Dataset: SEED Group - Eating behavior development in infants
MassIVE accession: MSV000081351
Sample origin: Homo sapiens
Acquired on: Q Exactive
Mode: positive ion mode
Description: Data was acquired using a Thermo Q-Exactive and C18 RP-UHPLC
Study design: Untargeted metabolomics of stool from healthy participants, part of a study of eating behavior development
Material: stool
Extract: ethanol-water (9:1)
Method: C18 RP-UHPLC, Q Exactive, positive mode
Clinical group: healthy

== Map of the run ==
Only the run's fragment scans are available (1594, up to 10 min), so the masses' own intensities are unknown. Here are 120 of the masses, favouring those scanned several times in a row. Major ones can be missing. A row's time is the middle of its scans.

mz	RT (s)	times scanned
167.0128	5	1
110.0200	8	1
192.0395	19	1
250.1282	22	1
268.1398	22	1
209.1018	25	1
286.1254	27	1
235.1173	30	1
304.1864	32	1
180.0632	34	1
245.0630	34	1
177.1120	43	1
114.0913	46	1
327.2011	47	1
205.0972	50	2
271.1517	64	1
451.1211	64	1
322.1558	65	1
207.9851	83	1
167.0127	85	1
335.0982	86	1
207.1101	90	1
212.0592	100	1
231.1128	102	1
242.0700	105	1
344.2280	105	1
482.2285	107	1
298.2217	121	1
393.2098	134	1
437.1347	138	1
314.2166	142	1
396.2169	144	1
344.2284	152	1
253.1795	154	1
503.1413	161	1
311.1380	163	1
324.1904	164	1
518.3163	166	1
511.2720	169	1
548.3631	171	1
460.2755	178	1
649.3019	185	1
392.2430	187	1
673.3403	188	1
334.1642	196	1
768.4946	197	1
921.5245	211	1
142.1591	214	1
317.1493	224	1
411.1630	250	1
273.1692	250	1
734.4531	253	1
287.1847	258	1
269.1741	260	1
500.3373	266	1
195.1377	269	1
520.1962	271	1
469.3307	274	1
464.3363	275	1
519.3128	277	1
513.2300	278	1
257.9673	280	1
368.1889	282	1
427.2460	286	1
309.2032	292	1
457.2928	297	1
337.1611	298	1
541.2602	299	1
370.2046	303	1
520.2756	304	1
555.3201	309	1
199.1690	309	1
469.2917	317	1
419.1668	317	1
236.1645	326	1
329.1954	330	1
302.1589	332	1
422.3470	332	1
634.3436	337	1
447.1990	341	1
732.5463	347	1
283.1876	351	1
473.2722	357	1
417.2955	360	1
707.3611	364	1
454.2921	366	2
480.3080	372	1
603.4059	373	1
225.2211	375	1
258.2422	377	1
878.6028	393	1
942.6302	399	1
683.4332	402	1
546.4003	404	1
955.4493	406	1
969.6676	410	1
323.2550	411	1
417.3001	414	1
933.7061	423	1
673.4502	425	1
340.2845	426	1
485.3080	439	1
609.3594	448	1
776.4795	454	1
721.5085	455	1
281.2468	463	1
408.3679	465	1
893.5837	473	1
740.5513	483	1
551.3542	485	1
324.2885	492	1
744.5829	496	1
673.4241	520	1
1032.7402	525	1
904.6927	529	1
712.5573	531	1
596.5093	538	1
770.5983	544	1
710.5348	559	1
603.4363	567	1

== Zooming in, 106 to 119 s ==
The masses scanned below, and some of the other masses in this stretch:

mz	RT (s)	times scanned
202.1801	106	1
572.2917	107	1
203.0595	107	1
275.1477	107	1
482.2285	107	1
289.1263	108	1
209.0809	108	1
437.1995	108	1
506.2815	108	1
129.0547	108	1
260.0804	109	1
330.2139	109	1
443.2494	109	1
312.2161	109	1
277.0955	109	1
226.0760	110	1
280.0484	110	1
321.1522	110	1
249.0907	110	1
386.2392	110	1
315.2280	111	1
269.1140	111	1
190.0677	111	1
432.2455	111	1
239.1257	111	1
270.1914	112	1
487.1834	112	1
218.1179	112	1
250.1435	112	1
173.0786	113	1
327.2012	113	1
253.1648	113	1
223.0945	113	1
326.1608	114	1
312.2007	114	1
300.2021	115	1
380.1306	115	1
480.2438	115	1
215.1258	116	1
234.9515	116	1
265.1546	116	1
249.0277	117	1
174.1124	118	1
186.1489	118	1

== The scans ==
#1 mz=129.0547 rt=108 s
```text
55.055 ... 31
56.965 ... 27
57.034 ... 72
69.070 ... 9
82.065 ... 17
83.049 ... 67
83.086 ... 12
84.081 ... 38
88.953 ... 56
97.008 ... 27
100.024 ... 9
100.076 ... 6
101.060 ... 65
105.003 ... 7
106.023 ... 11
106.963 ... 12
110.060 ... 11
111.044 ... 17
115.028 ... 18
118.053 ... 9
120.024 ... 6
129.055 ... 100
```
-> Mass differences fit H2O to 111.044, CO to 101.060, CH2O2 to 83.049, C2H2O3 to 55.055. Low-mass fragments fit 101.060 C5H9O2+, 83.049 C5H7O+, 69.070 C5H9+, 57.034 C3H5O+, 55.055 C4H7+.

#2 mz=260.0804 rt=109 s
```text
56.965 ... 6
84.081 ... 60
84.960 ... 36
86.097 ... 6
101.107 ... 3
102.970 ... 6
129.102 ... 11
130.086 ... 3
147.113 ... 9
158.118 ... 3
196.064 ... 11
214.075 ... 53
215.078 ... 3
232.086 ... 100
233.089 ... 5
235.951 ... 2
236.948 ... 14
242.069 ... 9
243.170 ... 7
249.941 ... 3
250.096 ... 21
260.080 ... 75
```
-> Probably not a sample metabolite as such: calcium adduct ion, CaC9H18NO5+. Confidence 0.53.

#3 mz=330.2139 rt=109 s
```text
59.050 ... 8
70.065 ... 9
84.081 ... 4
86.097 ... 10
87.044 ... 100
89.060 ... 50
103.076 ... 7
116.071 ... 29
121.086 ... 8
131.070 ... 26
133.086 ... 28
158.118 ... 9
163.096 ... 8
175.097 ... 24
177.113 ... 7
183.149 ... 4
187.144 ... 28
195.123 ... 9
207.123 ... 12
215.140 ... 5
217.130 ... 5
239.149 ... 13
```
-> Ion formula probably C13H32NO8+. This ion alone may not settle the call. Confidence 0.83.
Peak formulas, by exact mass: 59.050 C3H7O+; 70.065 C4H8N+; 84.081 C5H10N+; 86.097 C5H12N+; 87.044 C4H7O2+; 89.060 C4H9O2+; 103.076 C5H11O2+; 116.071 C5H10NO2+; 121.086 C5H13O3+; 131.070 C6H11O3+; 158.118 C8H16NO2+; 163.096 C7H15O4+; 175.097 C8H15O4+; 177.113 C8H17O4+; 195.123 C8H19O5+ (loss of C5H13NO3); 239.149 C10H23O6+ (loss of C3H9NO2)

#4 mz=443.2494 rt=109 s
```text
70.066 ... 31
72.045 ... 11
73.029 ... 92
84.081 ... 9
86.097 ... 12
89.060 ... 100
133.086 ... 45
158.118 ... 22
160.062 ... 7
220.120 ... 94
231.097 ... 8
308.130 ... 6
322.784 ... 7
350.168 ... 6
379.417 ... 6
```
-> Ion C20H35N4O7+, likely [M+H]+ of C20H34N4O7; structure open. A better scan would help confirm this. Confidence 0.93.
Peak formulas, by exact mass: 70.066 C4H8N+; 72.045 C3H6NO+; 73.029 C3H5O2+; 84.081 C5H10N+; 86.097 C5H12N+; 89.060 C4H9O2+; 158.118 C8H16NO2+; 220.120 C12H16N2O2+•; 231.097 C9H15N2O5+

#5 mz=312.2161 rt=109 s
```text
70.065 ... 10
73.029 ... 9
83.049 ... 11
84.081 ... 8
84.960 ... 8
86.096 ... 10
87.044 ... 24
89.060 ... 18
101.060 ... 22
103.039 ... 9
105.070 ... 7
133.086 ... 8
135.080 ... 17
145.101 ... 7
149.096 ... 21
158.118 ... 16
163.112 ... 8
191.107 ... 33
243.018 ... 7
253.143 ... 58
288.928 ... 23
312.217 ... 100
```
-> Ion formula probably C17H30NO4+. Confidence 0.73.
Peak formulas, by exact mass: 70.065 C4H8N+; 73.029 C3H5O2+; 83.049 C5H7O+; 84.081 C5H10N+; 86.096 C5H12N+; 87.044 C4H7O2+; 101.060 C5H9O2+; 103.039 C4H7O3+; 105.070 C8H9+; 135.080 C9H11O+ (loss of C8H19NO3); 145.101 C11H13+; 149.096 C10H13O+ (loss of C7H17NO3); 158.118 C8H16NO2+ (loss of C9H14O2); 163.112 C11H15O+ (loss of C6H15NO3); 253.143 C14H21O4+ (loss of C3H9N); 312.217 C17H30NO4+ (precursor)

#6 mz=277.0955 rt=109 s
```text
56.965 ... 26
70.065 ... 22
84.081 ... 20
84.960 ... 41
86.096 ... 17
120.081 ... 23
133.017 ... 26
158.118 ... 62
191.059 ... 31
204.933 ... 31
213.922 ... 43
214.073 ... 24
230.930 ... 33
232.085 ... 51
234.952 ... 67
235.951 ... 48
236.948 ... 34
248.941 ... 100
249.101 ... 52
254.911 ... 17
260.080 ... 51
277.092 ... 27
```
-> Probably not a sample metabolite as such: calcium adduct ion, CaC10H21O6+. Confidence 0.55.

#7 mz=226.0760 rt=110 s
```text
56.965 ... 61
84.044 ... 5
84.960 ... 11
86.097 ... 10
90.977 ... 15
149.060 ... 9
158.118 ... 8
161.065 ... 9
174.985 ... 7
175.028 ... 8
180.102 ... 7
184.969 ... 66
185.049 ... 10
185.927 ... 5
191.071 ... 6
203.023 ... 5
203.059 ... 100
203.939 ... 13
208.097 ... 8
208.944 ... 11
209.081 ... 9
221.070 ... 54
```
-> Low-mass fragments fit 86.097 C5H12N+, 84.044 C4H6NO+.

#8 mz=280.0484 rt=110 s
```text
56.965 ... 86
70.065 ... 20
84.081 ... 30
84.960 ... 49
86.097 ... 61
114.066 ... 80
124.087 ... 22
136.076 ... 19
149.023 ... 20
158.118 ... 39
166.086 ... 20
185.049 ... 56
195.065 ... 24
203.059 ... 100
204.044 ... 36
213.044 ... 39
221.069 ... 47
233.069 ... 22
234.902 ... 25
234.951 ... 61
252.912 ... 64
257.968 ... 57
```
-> Low-mass fragments fit 136.076 C8H10NO+, 86.097 C5H12N+, 84.081 C5H10N+, 70.065 C4H8N+. Commonly read as 136.076 (tyrosine immonium), 86.097 (leucine or isoleucine immonium), 84.081 (lysine or pipecolate immonium), though other structures fit.

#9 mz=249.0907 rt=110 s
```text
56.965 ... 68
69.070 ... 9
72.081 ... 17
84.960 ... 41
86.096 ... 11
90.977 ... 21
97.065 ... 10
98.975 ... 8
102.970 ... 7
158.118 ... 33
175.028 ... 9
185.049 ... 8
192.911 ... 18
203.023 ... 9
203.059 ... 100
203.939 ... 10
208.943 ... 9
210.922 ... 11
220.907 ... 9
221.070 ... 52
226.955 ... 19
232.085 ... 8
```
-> Low-mass fragments fit 158.118 C8H16NO2+, 97.065 C6H9O+, 86.096 C5H12N+, 72.081 C4H10N+, 69.070 C5H9+.

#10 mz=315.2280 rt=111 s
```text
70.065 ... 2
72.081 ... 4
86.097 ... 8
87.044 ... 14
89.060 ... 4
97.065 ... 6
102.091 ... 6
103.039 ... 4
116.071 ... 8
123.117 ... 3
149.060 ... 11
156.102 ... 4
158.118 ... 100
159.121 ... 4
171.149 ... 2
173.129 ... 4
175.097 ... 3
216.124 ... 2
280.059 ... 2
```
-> Ion formula probably C16H31N2O4+. Confidence 0.88.
Peak formulas, by exact mass: 72.081 C4H10N+; 86.097 C5H12N+; 87.044 C4H7O2+; 97.065 C6H9O+; 102.091 C5H12NO+; 103.039 C4H7O3+; 116.071 C5H10NO2+ (loss of C11H21NO2); 149.060 C9H9O2+; 156.102 C8H14NO2+ (loss of C8H17NO2); 158.118 C8H16NO2+ (loss of C8H15NO2)

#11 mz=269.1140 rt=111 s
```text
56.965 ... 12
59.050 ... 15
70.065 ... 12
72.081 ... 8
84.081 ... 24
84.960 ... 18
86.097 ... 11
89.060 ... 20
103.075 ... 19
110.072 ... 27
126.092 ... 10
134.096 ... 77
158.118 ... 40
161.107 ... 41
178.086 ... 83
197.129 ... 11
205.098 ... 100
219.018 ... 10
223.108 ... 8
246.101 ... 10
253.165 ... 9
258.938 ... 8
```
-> Ion formula probably C12H17N2O5+. Confidence 0.69.
Peak formulas, by exact mass: 59.050 C3H7O+; 70.065 C4H8N+ (loss of C8H9NO5); 72.081 C4H10N+ (loss of C8H7NO5); 84.081 C5H10N+ (loss of C7H7NO5); 86.097 C5H12N+ (loss of C7H5NO5); 89.060 C4H9O2+ (loss of C8H8N2O3); 103.075 C5H11O2+ (loss of C7H6N2O3); 126.092 C7H12NO+ (loss of C5H5NO4); 134.096 C9H12N+ (loss of C3H5NO5); 161.107 C10H13N2+ (loss of C2H4O5); 178.086 C10H12NO2+ (loss of C2H5NO3); 197.129 C10H17N2O2+ (loss of C2O3); 205.098 C11H13N2O2+ (loss of CH2O2 + H2O); 223.108 C11H15N2O3+ (loss of CH2O2)

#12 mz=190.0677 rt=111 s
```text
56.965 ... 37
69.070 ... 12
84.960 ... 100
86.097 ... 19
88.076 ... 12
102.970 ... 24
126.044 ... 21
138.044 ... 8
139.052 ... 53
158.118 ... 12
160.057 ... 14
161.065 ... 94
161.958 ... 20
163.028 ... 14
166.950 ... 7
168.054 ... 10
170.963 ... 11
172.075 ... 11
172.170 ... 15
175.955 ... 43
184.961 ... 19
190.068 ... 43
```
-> Mass differences fit CH2O to 160.057. Low-mass fragments fit 88.076 C4H10NO+.

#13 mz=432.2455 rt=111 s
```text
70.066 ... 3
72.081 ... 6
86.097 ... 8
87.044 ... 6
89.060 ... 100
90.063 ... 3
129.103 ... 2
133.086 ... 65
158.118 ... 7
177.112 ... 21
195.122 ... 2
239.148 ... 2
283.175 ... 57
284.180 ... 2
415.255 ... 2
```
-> Ion formula probably C17H38NO11+. Confidence 0.61.
Peak formulas, by exact mass: 87.044 C4H7O2+; 89.060 C4H9O2+; 158.118 C8H16NO2+; 177.112 C8H17O4+; 283.175 C12H27O7+ (loss of C5H11NO4)
Structure candidates for C17H34O11 [M+NH4]+, most likely first: OCCOCCOCCOCCOCCOCCOC1OCC(O)C(O)C1O (in silico) (9%); O=C(O)OCCOCCOCCOCCOCCOCCOCCOCCO (8%); OCCOCCOCCOCCOCCOCCOC1OC(CO)C(O)C1O (in silico) (4%); none of these (79%)

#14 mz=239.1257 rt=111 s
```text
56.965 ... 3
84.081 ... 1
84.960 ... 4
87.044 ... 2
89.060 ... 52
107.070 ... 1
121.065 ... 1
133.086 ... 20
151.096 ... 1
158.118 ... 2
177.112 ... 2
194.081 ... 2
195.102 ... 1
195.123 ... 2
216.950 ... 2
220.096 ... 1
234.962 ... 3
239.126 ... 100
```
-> Ion formula probably C11H20NaO4+. A better scan would help confirm this. Confidence 0.78.
Peak formulas, by exact mass: 89.060 C4H9O2+ (loss of C7H11NaO2); 239.126 C11H20NaO4+ (precursor)

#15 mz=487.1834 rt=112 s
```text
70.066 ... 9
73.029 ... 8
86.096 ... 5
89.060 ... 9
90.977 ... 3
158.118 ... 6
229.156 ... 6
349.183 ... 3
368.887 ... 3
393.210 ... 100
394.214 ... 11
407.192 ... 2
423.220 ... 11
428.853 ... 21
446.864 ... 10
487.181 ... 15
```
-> Low-mass fragments fit 158.118 C8H16NO2+, 89.060 C4H9O2+, 86.096 C5H12N+, 73.029 C3H5O2+, 70.066 C4H8N+.

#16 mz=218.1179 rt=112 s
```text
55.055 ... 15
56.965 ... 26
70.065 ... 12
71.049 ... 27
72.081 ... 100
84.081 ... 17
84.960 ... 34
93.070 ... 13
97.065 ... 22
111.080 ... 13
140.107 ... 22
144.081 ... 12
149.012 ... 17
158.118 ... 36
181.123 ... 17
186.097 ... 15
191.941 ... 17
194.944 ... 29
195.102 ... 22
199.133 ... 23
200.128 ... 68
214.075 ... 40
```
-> Ion formula C13H16NO2+; adduct and structure open. A better scan would help confirm this.

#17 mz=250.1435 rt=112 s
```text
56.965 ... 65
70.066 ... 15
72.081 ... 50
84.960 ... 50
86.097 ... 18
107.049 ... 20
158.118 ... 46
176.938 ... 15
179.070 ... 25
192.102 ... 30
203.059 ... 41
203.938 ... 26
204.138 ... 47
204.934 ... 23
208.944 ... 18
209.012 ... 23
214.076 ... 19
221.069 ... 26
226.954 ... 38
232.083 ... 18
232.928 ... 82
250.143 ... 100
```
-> Ion formula C14H20NO3+; adduct and structure open. A better scan would help confirm this. Much of the strong signal is not assigned to this ion.

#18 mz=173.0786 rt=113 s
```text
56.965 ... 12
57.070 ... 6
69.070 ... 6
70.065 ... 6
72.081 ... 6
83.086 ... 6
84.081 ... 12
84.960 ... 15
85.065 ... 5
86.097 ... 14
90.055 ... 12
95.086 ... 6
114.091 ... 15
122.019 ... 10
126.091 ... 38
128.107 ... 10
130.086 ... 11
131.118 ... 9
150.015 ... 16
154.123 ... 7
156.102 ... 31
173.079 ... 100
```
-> Low-mass fragments fit 70.065 C4H8N+, 57.070 C4H9+.

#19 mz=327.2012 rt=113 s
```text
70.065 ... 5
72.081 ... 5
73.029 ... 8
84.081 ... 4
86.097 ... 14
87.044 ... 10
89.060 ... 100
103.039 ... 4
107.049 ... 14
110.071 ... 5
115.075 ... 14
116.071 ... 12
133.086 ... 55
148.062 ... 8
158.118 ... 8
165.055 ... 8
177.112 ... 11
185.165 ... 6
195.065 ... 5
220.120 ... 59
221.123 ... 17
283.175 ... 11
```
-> Low-mass fragments fit 158.118 C8H16NO2+, 116.071 C5H10NO2+, 115.075 C6H11O2+, 107.049 C7H7O+, 89.060 C4H9O2+, 87.044 C4H7O2+, 86.097 C5H12N+, 73.029 C3H5O2+, 72.081 C4H10N+. Commonly read as 89.060 (polyethylene glycol unit), though other structures fit.

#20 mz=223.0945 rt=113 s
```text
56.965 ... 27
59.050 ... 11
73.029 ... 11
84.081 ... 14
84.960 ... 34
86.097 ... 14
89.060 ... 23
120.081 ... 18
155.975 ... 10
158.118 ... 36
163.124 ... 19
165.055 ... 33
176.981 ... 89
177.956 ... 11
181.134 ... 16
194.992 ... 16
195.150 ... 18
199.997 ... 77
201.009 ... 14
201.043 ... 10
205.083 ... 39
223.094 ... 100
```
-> Mass differences fit H2O to 205.083. Low-mass fragments fit 120.081 C8H10N+, 89.060 C4H9O2+, 86.097 C5H12N+, 84.081 C5H10N+, 73.029 C3H5O2+, 59.050 C3H7O+. Commonly read as 120.081 (phenylalanine immonium), 89.060 (polyethylene glycol unit), 86.097 (leucine or isoleucine immonium), though other structures fit.

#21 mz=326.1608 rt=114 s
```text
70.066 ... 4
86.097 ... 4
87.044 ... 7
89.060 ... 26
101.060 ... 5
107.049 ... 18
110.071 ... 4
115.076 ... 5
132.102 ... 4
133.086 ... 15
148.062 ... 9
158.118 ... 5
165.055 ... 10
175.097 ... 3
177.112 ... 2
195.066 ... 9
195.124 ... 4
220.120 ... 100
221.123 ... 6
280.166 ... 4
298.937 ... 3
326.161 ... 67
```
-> Low-mass fragments fit 158.118 C8H16NO2+, 115.076 C6H11O2+, 89.060 C4H9O2+, 87.044 C4H7O2+. Commonly read as 89.060 (polyethylene glycol unit), though other structures fit.

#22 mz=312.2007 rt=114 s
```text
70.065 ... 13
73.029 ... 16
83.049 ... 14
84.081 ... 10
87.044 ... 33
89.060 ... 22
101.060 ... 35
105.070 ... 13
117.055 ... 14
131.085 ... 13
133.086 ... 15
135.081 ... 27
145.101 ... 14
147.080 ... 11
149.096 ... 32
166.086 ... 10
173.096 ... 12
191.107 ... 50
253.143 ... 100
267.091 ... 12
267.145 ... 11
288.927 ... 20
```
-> Ion C13H30NO7+, likely [M+NH4]+ of C13H26O7; structure open. A better scan would help confirm this. Confidence 0.86.
Peak formulas, by exact mass: 73.029 C3H5O2+; 83.049 C5H7O+; 87.044 C4H7O2+; 89.060 C4H9O2+; 101.060 C5H9O2+; 105.070 C8H9+; 117.055 C5H9O3+; 131.085 C10H11+; 135.081 C9H11O+; 145.101 C11H13+; 147.080 C10H11O+; 149.096 C10H13O+; 166.086 C9H12NO2+; 267.145 C11H23O7+ (loss of C2H7N)
Structure candidates for C13H26O7 [M+NH4]+, most likely first: CC(=O)COCCOCCOCCOCCOCCO (19%); none of these (81%)

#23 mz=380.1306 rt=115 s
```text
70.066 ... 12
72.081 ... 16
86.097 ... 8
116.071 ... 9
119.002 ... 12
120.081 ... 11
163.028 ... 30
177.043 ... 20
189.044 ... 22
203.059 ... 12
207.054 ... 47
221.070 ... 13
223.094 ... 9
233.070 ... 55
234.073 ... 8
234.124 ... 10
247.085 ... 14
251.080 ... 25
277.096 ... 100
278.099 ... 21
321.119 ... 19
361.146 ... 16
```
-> Low-mass fragments fit 120.081 C8H10N+, 116.071 C5H10NO2+, 86.097 C5H12N+, 72.081 C4H10N+, 70.066 C4H8N+.

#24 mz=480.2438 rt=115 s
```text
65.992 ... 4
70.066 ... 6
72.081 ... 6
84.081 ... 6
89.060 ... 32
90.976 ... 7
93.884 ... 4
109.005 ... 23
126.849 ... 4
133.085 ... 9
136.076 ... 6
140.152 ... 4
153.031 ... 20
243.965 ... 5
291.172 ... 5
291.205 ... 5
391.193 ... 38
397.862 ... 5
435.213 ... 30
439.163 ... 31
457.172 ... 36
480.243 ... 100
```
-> Ion formula probably C19H39NNaO11+. This ion alone may not settle the call. Confidence 0.58.
Peak formulas, by exact mass: 70.066 C4H8N+; 72.081 C4H10N+; 84.081 C5H10N+; 89.060 C4H9O2+; 136.076 C8H10NO+; 391.193 C16H32NaO9+ (loss of C3H7NO2); 480.243 C19H39NNaO11+ (precursor)

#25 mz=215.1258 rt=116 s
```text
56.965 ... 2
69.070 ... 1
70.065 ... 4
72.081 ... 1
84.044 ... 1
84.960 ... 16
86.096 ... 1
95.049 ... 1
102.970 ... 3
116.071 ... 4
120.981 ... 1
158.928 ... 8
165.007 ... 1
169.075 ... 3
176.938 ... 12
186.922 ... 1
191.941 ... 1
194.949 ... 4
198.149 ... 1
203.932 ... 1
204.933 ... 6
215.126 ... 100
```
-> Reads as inorganic or metal-containing ion. A better scan would help confirm this. Confidence 0.77.

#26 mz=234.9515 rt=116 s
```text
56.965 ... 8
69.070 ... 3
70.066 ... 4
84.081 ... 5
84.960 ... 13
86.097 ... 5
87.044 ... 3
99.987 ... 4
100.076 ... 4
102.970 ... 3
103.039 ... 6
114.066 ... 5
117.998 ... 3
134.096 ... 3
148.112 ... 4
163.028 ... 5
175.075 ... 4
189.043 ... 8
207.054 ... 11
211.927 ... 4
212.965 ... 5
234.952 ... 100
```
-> No confident match or formula.

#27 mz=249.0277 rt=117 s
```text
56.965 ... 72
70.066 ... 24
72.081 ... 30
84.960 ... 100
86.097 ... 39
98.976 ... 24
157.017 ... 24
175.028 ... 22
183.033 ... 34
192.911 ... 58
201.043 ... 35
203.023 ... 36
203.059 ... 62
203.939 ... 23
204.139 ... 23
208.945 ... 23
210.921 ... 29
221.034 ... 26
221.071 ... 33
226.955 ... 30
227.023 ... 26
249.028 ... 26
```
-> Mass differences fit CO to 221.034, CH2O2 to 203.023, C2H2O3 to 175.028. Low-mass fragments fit 70.066 C4H8N+. Commonly read as 70.066 (proline immonium), though other structures fit.

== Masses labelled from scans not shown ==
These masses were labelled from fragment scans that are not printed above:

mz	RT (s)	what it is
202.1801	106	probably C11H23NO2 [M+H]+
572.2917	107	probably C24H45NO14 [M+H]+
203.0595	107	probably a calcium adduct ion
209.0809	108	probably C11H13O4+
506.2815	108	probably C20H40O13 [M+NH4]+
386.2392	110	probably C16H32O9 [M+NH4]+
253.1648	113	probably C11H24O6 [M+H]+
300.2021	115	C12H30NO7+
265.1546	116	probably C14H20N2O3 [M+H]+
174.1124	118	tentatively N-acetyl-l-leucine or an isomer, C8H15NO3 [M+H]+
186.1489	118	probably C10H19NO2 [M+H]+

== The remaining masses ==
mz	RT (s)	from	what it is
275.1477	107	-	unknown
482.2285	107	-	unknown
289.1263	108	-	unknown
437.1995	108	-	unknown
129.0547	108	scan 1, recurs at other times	unknown (perhaps background, or a peak's tail)
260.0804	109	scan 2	probably a calcium adduct ion
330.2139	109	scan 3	tentatively C13H32NO8+
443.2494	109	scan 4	probably C20H34N4O7 [M+H]+
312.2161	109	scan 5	tentatively C17H30NO4+
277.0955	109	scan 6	probably a calcium adduct ion
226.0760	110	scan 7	unknown
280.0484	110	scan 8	unknown
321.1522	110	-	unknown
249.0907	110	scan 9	unknown
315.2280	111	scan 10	tentatively C16H31N2O4+
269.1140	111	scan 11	tentatively C12H17N2O5+
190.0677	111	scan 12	unknown
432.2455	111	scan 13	tentatively C17H38NO11+
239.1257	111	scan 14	tentatively C11H20NaO4+
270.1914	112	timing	probably [M+NH4]+ of the molecule that gives 253.1648 (C11H24O6)
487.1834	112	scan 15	unknown
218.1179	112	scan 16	probably C13H16NO2+
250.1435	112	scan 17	probably C14H20NO3+ (the spectrum may be mixed)
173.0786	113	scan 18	unknown
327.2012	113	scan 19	unknown
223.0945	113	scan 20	unknown
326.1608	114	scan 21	unknown
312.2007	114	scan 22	probably C13H26O7 [M+NH4]+
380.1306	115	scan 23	unknown
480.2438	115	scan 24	tentatively C19H39NNaO11+
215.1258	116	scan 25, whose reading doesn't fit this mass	unknown
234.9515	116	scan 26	unknown
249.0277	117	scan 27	unknown

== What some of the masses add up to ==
- At 113 s, 2 masses probably come from one molecule, C11H24O6: 253.1648 [M+H]+ and 270.1914 [M+NH4]+.